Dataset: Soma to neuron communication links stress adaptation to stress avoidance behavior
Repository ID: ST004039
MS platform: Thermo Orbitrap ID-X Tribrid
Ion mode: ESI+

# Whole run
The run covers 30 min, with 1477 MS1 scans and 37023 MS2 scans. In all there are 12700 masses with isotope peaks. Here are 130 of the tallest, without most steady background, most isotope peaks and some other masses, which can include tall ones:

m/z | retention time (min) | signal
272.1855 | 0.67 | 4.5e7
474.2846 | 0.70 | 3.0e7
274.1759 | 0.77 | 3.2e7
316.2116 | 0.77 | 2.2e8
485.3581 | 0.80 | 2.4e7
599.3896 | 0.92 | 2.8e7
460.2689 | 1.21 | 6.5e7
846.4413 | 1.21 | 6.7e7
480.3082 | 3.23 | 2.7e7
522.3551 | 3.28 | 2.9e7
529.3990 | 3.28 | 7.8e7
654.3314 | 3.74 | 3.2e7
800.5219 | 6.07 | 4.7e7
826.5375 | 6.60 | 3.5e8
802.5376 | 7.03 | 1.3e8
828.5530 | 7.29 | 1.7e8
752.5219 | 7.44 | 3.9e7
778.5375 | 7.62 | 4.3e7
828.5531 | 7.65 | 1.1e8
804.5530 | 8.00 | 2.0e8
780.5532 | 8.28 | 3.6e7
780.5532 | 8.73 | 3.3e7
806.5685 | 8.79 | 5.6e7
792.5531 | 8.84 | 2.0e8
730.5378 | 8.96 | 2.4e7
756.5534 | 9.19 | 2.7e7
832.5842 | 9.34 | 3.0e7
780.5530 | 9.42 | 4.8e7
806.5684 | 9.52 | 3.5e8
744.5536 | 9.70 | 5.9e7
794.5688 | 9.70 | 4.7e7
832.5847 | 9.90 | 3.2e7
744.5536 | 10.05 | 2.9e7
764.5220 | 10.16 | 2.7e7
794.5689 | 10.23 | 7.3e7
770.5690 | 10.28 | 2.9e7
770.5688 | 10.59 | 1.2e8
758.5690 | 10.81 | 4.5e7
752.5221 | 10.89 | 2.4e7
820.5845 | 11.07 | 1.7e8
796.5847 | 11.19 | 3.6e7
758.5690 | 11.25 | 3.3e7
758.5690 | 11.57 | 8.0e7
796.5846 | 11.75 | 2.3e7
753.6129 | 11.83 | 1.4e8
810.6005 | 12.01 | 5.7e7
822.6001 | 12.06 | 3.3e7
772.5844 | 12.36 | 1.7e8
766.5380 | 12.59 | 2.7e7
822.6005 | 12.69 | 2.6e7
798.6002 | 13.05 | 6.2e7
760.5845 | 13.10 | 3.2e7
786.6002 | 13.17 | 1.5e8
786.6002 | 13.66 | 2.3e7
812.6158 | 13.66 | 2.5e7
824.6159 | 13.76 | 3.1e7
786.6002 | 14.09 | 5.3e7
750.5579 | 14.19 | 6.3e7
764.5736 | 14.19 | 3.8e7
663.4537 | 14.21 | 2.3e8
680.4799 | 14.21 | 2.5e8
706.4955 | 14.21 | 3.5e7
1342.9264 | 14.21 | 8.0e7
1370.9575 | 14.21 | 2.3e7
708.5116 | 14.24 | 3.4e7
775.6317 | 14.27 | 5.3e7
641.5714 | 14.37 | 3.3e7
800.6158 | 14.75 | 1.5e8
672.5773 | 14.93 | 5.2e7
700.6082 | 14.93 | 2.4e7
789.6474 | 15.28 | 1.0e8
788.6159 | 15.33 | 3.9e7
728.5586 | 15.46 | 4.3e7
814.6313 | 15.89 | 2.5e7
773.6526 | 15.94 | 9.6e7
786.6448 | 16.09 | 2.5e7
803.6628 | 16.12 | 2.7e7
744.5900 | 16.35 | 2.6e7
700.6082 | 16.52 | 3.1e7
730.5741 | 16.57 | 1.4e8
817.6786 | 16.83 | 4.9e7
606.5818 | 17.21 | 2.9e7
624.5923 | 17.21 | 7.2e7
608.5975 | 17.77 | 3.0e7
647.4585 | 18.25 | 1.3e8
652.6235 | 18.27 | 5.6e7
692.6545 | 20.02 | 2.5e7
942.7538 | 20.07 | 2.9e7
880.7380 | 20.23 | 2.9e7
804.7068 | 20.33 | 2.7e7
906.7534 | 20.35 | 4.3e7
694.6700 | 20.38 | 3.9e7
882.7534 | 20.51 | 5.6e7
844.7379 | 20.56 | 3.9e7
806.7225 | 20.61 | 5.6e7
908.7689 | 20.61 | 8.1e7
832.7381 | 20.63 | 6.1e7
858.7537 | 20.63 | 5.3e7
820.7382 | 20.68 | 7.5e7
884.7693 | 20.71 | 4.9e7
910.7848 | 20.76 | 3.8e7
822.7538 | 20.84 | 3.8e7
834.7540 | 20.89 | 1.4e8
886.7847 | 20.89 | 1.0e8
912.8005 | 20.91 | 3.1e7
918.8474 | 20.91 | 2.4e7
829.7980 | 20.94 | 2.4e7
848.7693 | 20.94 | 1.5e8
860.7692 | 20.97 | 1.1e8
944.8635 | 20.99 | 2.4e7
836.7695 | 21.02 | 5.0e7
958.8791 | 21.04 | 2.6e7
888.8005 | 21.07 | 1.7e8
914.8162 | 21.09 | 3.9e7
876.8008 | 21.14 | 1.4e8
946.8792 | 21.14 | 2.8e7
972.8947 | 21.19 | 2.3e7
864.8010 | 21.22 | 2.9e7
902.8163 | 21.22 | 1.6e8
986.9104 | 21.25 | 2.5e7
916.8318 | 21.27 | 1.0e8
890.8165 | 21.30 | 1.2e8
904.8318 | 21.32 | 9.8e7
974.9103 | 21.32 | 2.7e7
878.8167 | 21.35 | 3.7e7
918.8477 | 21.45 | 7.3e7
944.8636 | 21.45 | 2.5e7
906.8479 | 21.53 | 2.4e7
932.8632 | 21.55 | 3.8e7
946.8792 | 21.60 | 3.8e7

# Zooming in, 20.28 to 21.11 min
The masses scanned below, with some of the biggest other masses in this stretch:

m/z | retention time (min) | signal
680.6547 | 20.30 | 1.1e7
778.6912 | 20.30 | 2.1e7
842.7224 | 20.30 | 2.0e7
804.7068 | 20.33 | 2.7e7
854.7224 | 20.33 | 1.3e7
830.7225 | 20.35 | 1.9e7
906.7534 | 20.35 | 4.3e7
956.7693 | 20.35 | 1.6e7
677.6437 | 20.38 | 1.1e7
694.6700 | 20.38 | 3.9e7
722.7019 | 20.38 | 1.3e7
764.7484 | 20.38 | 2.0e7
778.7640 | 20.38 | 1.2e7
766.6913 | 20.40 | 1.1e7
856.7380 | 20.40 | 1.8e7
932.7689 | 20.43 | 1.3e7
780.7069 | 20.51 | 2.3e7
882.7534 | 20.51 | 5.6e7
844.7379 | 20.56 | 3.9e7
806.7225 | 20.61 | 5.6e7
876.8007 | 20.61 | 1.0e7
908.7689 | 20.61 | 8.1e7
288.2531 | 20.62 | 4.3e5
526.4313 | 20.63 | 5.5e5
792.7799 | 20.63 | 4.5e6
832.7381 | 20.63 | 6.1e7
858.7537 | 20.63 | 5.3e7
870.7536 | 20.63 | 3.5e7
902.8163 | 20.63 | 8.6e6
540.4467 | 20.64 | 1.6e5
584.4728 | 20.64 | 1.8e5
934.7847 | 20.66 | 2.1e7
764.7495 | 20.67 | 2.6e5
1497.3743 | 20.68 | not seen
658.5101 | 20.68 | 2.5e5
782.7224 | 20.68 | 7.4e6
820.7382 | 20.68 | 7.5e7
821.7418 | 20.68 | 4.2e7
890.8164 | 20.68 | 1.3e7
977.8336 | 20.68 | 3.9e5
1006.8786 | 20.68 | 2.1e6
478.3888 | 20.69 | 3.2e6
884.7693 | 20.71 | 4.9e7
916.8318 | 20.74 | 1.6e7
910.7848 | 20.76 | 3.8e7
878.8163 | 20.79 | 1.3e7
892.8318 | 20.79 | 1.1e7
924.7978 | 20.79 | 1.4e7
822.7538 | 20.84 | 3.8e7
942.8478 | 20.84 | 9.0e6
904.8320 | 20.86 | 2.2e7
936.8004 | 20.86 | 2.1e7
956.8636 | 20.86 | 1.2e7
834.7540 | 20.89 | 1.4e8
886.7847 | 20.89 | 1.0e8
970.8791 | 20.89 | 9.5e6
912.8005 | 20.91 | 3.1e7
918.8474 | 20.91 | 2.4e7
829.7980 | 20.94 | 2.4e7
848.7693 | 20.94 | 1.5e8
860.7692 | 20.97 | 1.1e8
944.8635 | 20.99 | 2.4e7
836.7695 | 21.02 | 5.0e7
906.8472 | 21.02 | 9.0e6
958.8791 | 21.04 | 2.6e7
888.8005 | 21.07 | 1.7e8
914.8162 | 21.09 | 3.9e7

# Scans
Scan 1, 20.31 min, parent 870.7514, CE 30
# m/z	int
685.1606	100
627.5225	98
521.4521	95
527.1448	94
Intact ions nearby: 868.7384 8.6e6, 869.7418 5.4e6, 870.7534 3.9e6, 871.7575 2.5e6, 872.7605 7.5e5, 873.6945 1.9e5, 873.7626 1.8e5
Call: Tentative composition C55H100NO6+. A better scan would help confirm this. Much of the strong signal is not assigned to this ion.

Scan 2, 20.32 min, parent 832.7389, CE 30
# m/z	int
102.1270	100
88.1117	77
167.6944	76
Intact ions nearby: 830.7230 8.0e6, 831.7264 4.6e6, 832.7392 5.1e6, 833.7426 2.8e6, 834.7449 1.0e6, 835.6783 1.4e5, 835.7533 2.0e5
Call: Tentative composition C52H98NO6+. Class: Glycerolipids. A better scan would help confirm this.

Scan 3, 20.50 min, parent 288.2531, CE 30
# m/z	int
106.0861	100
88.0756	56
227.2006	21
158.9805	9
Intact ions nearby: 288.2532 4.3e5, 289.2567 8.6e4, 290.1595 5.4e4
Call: Lauryl diethanolamide, CCCCCCCCCCCC(=O)N(CCO)CCO or a close isomer (C16H33NO3, [M+H]+). Class: Fatty Acyls.
Chance of each structure for C16H33NO3 [M+H]+:
  Lauryl diethanolamide, CCCCCCCCCCCC(=O)N(CCO)CCO, p=0.16
  not listed, p=0.84
Peaks:
  227.2006 C14H27O2+
  106.0861 C4H12NO2+
  88.0756 C4H10NO+

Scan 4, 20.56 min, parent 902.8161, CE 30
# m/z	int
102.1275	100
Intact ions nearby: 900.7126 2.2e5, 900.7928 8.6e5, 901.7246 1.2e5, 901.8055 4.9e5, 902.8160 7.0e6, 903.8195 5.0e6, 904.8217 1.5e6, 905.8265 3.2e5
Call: The ion is C57H108NO6+.

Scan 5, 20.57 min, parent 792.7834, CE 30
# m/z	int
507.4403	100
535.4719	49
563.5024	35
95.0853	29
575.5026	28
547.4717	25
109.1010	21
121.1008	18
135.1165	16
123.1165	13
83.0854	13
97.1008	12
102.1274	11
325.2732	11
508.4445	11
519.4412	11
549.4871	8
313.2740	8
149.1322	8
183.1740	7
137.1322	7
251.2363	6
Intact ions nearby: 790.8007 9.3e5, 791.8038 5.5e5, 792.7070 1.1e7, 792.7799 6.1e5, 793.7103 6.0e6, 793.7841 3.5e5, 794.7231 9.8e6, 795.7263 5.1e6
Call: Fragments with one fitting formula: 149.1322 C11H17+, 137.1322 C10H17+, 135.1165 C10H15+, 123.1165 C9H15+, 121.1008 C9H13+, 109.1010 C8H13+, 102.1274 C6H16N+, 97.1008 C7H13+, 95.0853 C7H11+, 83.0854 C6H11+. Formula: undetermined. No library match. The spectrum may be mixed.

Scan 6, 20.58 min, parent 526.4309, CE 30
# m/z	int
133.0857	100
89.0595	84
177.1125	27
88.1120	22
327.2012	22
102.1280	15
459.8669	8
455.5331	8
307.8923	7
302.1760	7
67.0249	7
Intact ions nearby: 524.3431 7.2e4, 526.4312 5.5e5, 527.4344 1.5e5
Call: The ion is C27H60NO8+. Class: Organooxygen compounds.
Peaks:
  327.2012 C14H31O8+

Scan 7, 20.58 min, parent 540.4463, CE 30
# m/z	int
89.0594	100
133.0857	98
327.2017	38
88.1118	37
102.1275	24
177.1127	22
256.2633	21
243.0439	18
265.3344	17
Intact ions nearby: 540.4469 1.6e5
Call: The ion is C28H62NO8+.
Peaks:
  327.2017 C14H31O8+
  256.2633 C16H34NO+

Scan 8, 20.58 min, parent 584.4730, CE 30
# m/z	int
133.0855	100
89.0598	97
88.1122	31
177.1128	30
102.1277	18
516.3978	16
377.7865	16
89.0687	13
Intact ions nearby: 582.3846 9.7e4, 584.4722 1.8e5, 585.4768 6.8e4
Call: The ion is C30H66NO9+. Class: Organooxygen compounds.
Peaks:
  177.1128 C8H17O4+
  133.0855 C6H13O3+
  89.0598 C4H9O2+

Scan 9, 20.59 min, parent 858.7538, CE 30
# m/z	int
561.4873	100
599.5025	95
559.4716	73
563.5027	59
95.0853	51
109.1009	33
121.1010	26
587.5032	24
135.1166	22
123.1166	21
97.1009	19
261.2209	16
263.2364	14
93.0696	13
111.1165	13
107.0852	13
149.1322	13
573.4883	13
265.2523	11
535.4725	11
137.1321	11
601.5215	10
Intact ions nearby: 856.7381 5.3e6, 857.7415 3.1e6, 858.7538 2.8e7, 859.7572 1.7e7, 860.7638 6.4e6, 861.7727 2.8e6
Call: Lipid: TG 51:4 (C54H96O6, [M+NH4]+).
Peaks:
  599.5025 C39H67O4+
  587.5032 C38H67O4+
  563.5027 C36H67O4+
  561.4873 C36H65O4+
  559.4716 C36H63O4+
  535.4725 C34H63O4+
  265.2523 C18H33O+
  263.2364 C18H31O+
  261.2209 C18H29O+
  149.1322 C11H17+
  137.1321 C10H17+
  135.1166 C10H15+
  123.1166 C9H15+
  121.1010 C9H13+
  111.1165 C8H15+
  109.1009 C8H13+
  107.0852 C8H11+
  97.1009 C7H13+
  95.0853 C7H11+
  93.0696 C7H9+

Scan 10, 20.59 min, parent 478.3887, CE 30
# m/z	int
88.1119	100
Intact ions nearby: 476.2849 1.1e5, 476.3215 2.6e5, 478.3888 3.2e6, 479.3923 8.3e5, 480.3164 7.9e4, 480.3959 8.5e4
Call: The ion is C29H52NO4+. Class: Steroids and steroid derivatives.
Peaks:
  88.1119 C5H14N+

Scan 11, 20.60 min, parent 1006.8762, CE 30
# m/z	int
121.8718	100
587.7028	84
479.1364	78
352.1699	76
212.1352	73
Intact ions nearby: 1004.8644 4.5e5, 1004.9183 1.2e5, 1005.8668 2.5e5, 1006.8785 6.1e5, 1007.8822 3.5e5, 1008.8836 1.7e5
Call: Tentative composition C65H116NO6+. A better scan would help confirm this.

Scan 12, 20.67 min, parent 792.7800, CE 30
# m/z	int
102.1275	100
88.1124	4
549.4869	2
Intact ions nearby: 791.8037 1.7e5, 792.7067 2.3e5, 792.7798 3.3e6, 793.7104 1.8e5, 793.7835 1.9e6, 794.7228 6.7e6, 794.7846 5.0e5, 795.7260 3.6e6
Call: Tentative composition C51H102NO4+. A better scan would help confirm this.

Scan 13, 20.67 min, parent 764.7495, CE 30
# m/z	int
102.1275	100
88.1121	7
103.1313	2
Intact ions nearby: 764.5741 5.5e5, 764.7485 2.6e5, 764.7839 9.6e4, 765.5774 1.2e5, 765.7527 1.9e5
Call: Tentative composition C49H98NO4+. A better scan would help confirm this. The spectrum may be mixed.

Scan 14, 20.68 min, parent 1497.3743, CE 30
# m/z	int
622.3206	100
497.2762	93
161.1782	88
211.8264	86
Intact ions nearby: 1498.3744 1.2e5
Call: Reads as siloxane background ion. A better scan would help confirm this.

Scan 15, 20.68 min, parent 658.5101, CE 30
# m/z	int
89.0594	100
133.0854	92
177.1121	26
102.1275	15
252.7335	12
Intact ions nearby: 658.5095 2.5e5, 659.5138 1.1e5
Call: Tentative composition C33H72NO11+. Class: Organooxygen compounds.
Chance of each structure for C33H68O11 [M+NH4]+:
  C13-Alcohol-10-ethoxylate, CCCCCCCCCCCCCOCCOCCOCCOCCOCCOCCOCCOCCOCCOCCO, p=0.18
  not listed, p=0.82
Peaks:
  177.1121 C8H17O4+
  133.0854 C6H13O3+
  89.0594 C4H9O2+

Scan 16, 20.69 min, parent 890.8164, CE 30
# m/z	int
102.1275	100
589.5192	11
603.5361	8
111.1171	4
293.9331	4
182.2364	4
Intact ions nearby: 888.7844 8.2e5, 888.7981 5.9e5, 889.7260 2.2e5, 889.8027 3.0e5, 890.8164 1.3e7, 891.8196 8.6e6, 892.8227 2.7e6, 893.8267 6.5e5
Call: Tentative composition C56H108NO6+.
Peaks:
  589.5192 C38H69O4+
  111.1171 C8H15+

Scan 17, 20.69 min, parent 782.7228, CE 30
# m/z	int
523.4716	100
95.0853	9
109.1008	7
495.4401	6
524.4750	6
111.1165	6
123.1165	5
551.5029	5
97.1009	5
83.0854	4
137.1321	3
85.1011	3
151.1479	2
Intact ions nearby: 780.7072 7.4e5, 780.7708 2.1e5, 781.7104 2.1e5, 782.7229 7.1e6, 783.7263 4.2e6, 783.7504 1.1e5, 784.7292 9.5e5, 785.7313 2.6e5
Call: Level 3: TG 45:0 | C48H92O6 | [M+NH4]+. Only the total of carbons and double bonds is known.
Peaks:
  551.5029 C35H67O4+
  523.4716 C33H63O4+
  495.4401 C31H59O4+
  123.1165 C9H15+
  111.1165 C8H15+
  109.1008 C8H13+
  97.1009 C7H13+
  95.0853 C7H11+

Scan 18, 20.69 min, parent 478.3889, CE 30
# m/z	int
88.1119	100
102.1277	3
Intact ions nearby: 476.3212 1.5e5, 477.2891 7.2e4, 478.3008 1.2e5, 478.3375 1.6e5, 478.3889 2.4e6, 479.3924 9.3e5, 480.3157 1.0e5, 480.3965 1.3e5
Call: Tentative composition C29H52NO4+.
Peaks:
  88.1119 C5H14N+

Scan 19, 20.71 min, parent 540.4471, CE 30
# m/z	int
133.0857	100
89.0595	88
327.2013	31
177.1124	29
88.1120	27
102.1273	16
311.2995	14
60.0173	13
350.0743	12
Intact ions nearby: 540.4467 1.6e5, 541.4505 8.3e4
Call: The ion is C28H62NO8+. Class: Organooxygen compounds.
Peaks:
  327.2013 C14H31O8+

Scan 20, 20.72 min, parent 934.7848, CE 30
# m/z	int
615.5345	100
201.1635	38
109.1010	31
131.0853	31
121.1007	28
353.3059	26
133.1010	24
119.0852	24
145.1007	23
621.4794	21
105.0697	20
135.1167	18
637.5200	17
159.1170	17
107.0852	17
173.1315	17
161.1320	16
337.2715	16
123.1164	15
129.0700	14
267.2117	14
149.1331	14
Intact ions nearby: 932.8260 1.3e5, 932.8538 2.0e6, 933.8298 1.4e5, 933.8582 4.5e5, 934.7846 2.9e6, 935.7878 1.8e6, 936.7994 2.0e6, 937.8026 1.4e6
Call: Ion C60H104NO6+, likely [M+NH4]+ of C60H100O6; structure open. Class: Glycerolipids.
Peaks:
  615.5345 C40H71O4+
  201.1635 C15H21+
  173.1315 C13H17+
  161.1320 C12H17+
  159.1170 C12H15+
  149.1331 C11H17+
  145.1007 C11H13+
  135.1167 C10H15+
  133.1010 C10H13+
  131.0853 C10H11+
  129.0700 C10H9+
  123.1164 C9H15+
  121.1007 C9H13+
  119.0852 C9H11+
  109.1010 C8H13+
  107.0852 C8H11+
  105.0697 C8H9+

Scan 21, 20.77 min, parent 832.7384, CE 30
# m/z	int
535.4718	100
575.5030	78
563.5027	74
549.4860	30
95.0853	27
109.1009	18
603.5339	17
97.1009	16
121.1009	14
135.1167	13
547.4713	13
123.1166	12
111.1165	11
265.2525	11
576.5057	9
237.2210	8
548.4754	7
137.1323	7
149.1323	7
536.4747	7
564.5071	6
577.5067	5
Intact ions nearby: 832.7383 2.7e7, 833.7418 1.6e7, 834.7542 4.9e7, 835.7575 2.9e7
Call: [M+NH4]+ of TG 49:3, C52H94O6 (rule-based lipid annotation).
Peaks:
  603.5339 C39H71O4+
  575.5030 C37H67O4+
  563.5027 C36H67O4+
  549.4860 C35H65O4+
  547.4713 C35H63O4+
  535.4718 C34H63O4+
  265.2525 C18H33O+
  237.2210 C16H29O+
  149.1323 C11H17+
  137.1323 C10H17+
  135.1167 C10H15+
  123.1166 C9H15+
  121.1009 C9H13+
  111.1165 C8H15+
  109.1009 C8H13+
  97.1009 C7H13+
  95.0853 C7H11+

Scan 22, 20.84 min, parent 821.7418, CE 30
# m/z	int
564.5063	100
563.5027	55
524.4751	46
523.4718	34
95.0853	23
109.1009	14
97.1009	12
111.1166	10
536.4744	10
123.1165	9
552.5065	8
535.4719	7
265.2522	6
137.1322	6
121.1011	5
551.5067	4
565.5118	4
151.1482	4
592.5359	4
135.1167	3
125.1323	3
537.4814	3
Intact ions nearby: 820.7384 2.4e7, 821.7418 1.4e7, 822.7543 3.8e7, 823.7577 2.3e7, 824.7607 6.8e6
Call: The ion is C51H98NO6+. The selected precursor is its M+1 isotope peak.

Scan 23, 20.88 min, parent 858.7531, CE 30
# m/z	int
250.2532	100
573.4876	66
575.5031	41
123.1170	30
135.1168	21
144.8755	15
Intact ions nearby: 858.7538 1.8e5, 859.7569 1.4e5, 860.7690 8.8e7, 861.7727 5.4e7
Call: The ion is C54H100NO6+. Class: Glycerolipids.
Peaks:
  575.5031 C37H67O4+
  573.4876 C37H65O4+
  250.2532 C17H32N+
  135.1168 C10H15+
  123.1170 C9H15+

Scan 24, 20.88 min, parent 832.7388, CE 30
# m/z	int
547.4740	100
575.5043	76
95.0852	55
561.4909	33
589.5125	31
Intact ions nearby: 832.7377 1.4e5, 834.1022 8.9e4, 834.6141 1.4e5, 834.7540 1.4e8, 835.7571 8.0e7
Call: triacylglycerol; TG 49:3; C52H94O6; [M+NH4]+.
Peaks:
  95.0852 C7H11+

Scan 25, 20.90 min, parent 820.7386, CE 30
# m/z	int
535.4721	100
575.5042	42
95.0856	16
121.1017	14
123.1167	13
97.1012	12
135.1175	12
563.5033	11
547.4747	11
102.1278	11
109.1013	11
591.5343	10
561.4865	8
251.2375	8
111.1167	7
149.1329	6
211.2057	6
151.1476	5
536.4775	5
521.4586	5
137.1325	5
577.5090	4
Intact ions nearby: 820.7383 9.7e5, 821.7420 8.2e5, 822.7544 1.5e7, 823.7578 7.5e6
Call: The ion is C51H98NO6+. Class: Glycerolipids.
Peaks:
  591.5343 C38H71O4+
  563.5033 C36H67O4+
  561.4865 C36H65O4+
  535.4721 C34H63O4+
  211.2057 C14H27O+
  151.1476 C11H19+
  149.1329 C11H17+
  137.1325 C10H17+
  135.1175 C10H15+
  123.1167 C9H15+
  121.1017 C9H13+
  111.1167 C8H15+
  109.1013 C8H13+
  97.1012 C7H13+
  95.0856 C7H11+

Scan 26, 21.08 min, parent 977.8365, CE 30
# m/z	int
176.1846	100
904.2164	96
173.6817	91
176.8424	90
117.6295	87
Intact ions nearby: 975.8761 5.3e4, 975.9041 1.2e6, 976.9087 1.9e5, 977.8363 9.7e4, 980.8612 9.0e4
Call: Tentative composition C63H110NO6+. The selected precursor is its M+1 isotope peak.

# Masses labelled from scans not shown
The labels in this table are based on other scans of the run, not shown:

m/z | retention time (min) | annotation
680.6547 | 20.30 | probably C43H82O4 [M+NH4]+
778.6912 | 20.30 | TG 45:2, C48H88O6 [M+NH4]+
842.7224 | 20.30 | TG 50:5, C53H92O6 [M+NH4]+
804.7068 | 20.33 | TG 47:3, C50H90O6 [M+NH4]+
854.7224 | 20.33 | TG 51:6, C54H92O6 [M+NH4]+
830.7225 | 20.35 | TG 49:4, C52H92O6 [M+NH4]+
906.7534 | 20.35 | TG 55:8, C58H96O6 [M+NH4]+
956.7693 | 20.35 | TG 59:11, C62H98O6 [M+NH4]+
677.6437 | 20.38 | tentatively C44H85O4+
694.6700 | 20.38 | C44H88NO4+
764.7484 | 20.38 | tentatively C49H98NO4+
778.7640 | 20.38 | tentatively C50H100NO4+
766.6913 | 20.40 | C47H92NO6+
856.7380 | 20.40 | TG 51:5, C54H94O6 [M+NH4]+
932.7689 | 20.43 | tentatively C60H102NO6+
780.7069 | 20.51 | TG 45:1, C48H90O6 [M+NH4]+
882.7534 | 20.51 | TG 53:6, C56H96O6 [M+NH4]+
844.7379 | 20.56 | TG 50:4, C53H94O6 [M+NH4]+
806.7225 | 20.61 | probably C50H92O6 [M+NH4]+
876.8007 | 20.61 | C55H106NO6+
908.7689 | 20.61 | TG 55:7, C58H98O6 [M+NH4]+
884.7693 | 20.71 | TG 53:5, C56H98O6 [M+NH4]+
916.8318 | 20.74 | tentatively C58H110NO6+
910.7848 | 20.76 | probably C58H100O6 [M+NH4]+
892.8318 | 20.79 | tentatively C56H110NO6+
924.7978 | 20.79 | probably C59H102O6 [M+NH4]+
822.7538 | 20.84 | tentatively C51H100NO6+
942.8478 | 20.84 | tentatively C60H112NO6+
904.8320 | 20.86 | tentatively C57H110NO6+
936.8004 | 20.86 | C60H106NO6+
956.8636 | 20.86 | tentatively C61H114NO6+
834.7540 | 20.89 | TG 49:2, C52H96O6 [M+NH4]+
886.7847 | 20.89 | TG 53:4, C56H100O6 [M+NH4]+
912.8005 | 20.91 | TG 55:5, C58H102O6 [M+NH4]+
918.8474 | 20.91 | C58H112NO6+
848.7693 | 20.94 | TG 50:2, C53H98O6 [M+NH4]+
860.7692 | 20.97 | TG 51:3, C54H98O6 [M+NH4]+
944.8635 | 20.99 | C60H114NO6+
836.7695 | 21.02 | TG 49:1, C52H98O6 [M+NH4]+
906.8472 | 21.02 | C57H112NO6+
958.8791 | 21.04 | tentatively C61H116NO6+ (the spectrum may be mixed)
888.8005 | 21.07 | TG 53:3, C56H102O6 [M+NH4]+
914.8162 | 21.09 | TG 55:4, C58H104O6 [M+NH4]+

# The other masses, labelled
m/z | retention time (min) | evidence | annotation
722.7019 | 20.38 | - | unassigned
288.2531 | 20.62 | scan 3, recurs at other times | Lauryl diethanolamide or an isomer, C16H33NO3 [M+H]+, usually a lab contaminant (perhaps background, or a peak's tail)
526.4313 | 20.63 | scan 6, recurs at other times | C27H60NO8+ (perhaps background, or a peak's tail)
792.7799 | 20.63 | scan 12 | tentatively C51H102NO4+
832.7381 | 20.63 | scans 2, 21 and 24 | TG 49:3, C52H94O6 [M+NH4]+
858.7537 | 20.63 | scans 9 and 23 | TG 51:4, C54H96O6 [M+NH4]+
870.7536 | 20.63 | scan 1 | tentatively C55H100NO6+ (the spectrum may be mixed)
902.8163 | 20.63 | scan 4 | C57H108NO6+
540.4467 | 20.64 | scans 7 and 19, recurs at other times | C28H62NO8+ (perhaps background, or a peak's tail)
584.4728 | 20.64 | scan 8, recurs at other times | C30H66NO9+ (perhaps background, or a peak's tail)
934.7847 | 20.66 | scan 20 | probably C60H100O6 [M+NH4]+
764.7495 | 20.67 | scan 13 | tentatively C49H98NO4+ (the spectrum may be mixed)
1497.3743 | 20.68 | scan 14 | probably a siloxane background ion (not in the survey scan, so doubtful)
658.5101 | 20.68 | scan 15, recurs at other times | tentatively C33H72NO11+ (perhaps background, or a peak's tail)
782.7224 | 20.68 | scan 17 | TG 45:0, C48H92O6 [M+NH4]+
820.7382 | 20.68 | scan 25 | C51H98NO6+
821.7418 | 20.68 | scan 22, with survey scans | probably an isotope peak of 820.7382
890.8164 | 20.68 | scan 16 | tentatively C56H108NO6+
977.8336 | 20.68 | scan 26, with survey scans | probably an isotope peak of 976.8310
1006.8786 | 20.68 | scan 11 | tentatively C65H116NO6+
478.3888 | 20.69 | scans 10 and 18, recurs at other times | C29H52NO4+ (perhaps background, or a peak's tail)
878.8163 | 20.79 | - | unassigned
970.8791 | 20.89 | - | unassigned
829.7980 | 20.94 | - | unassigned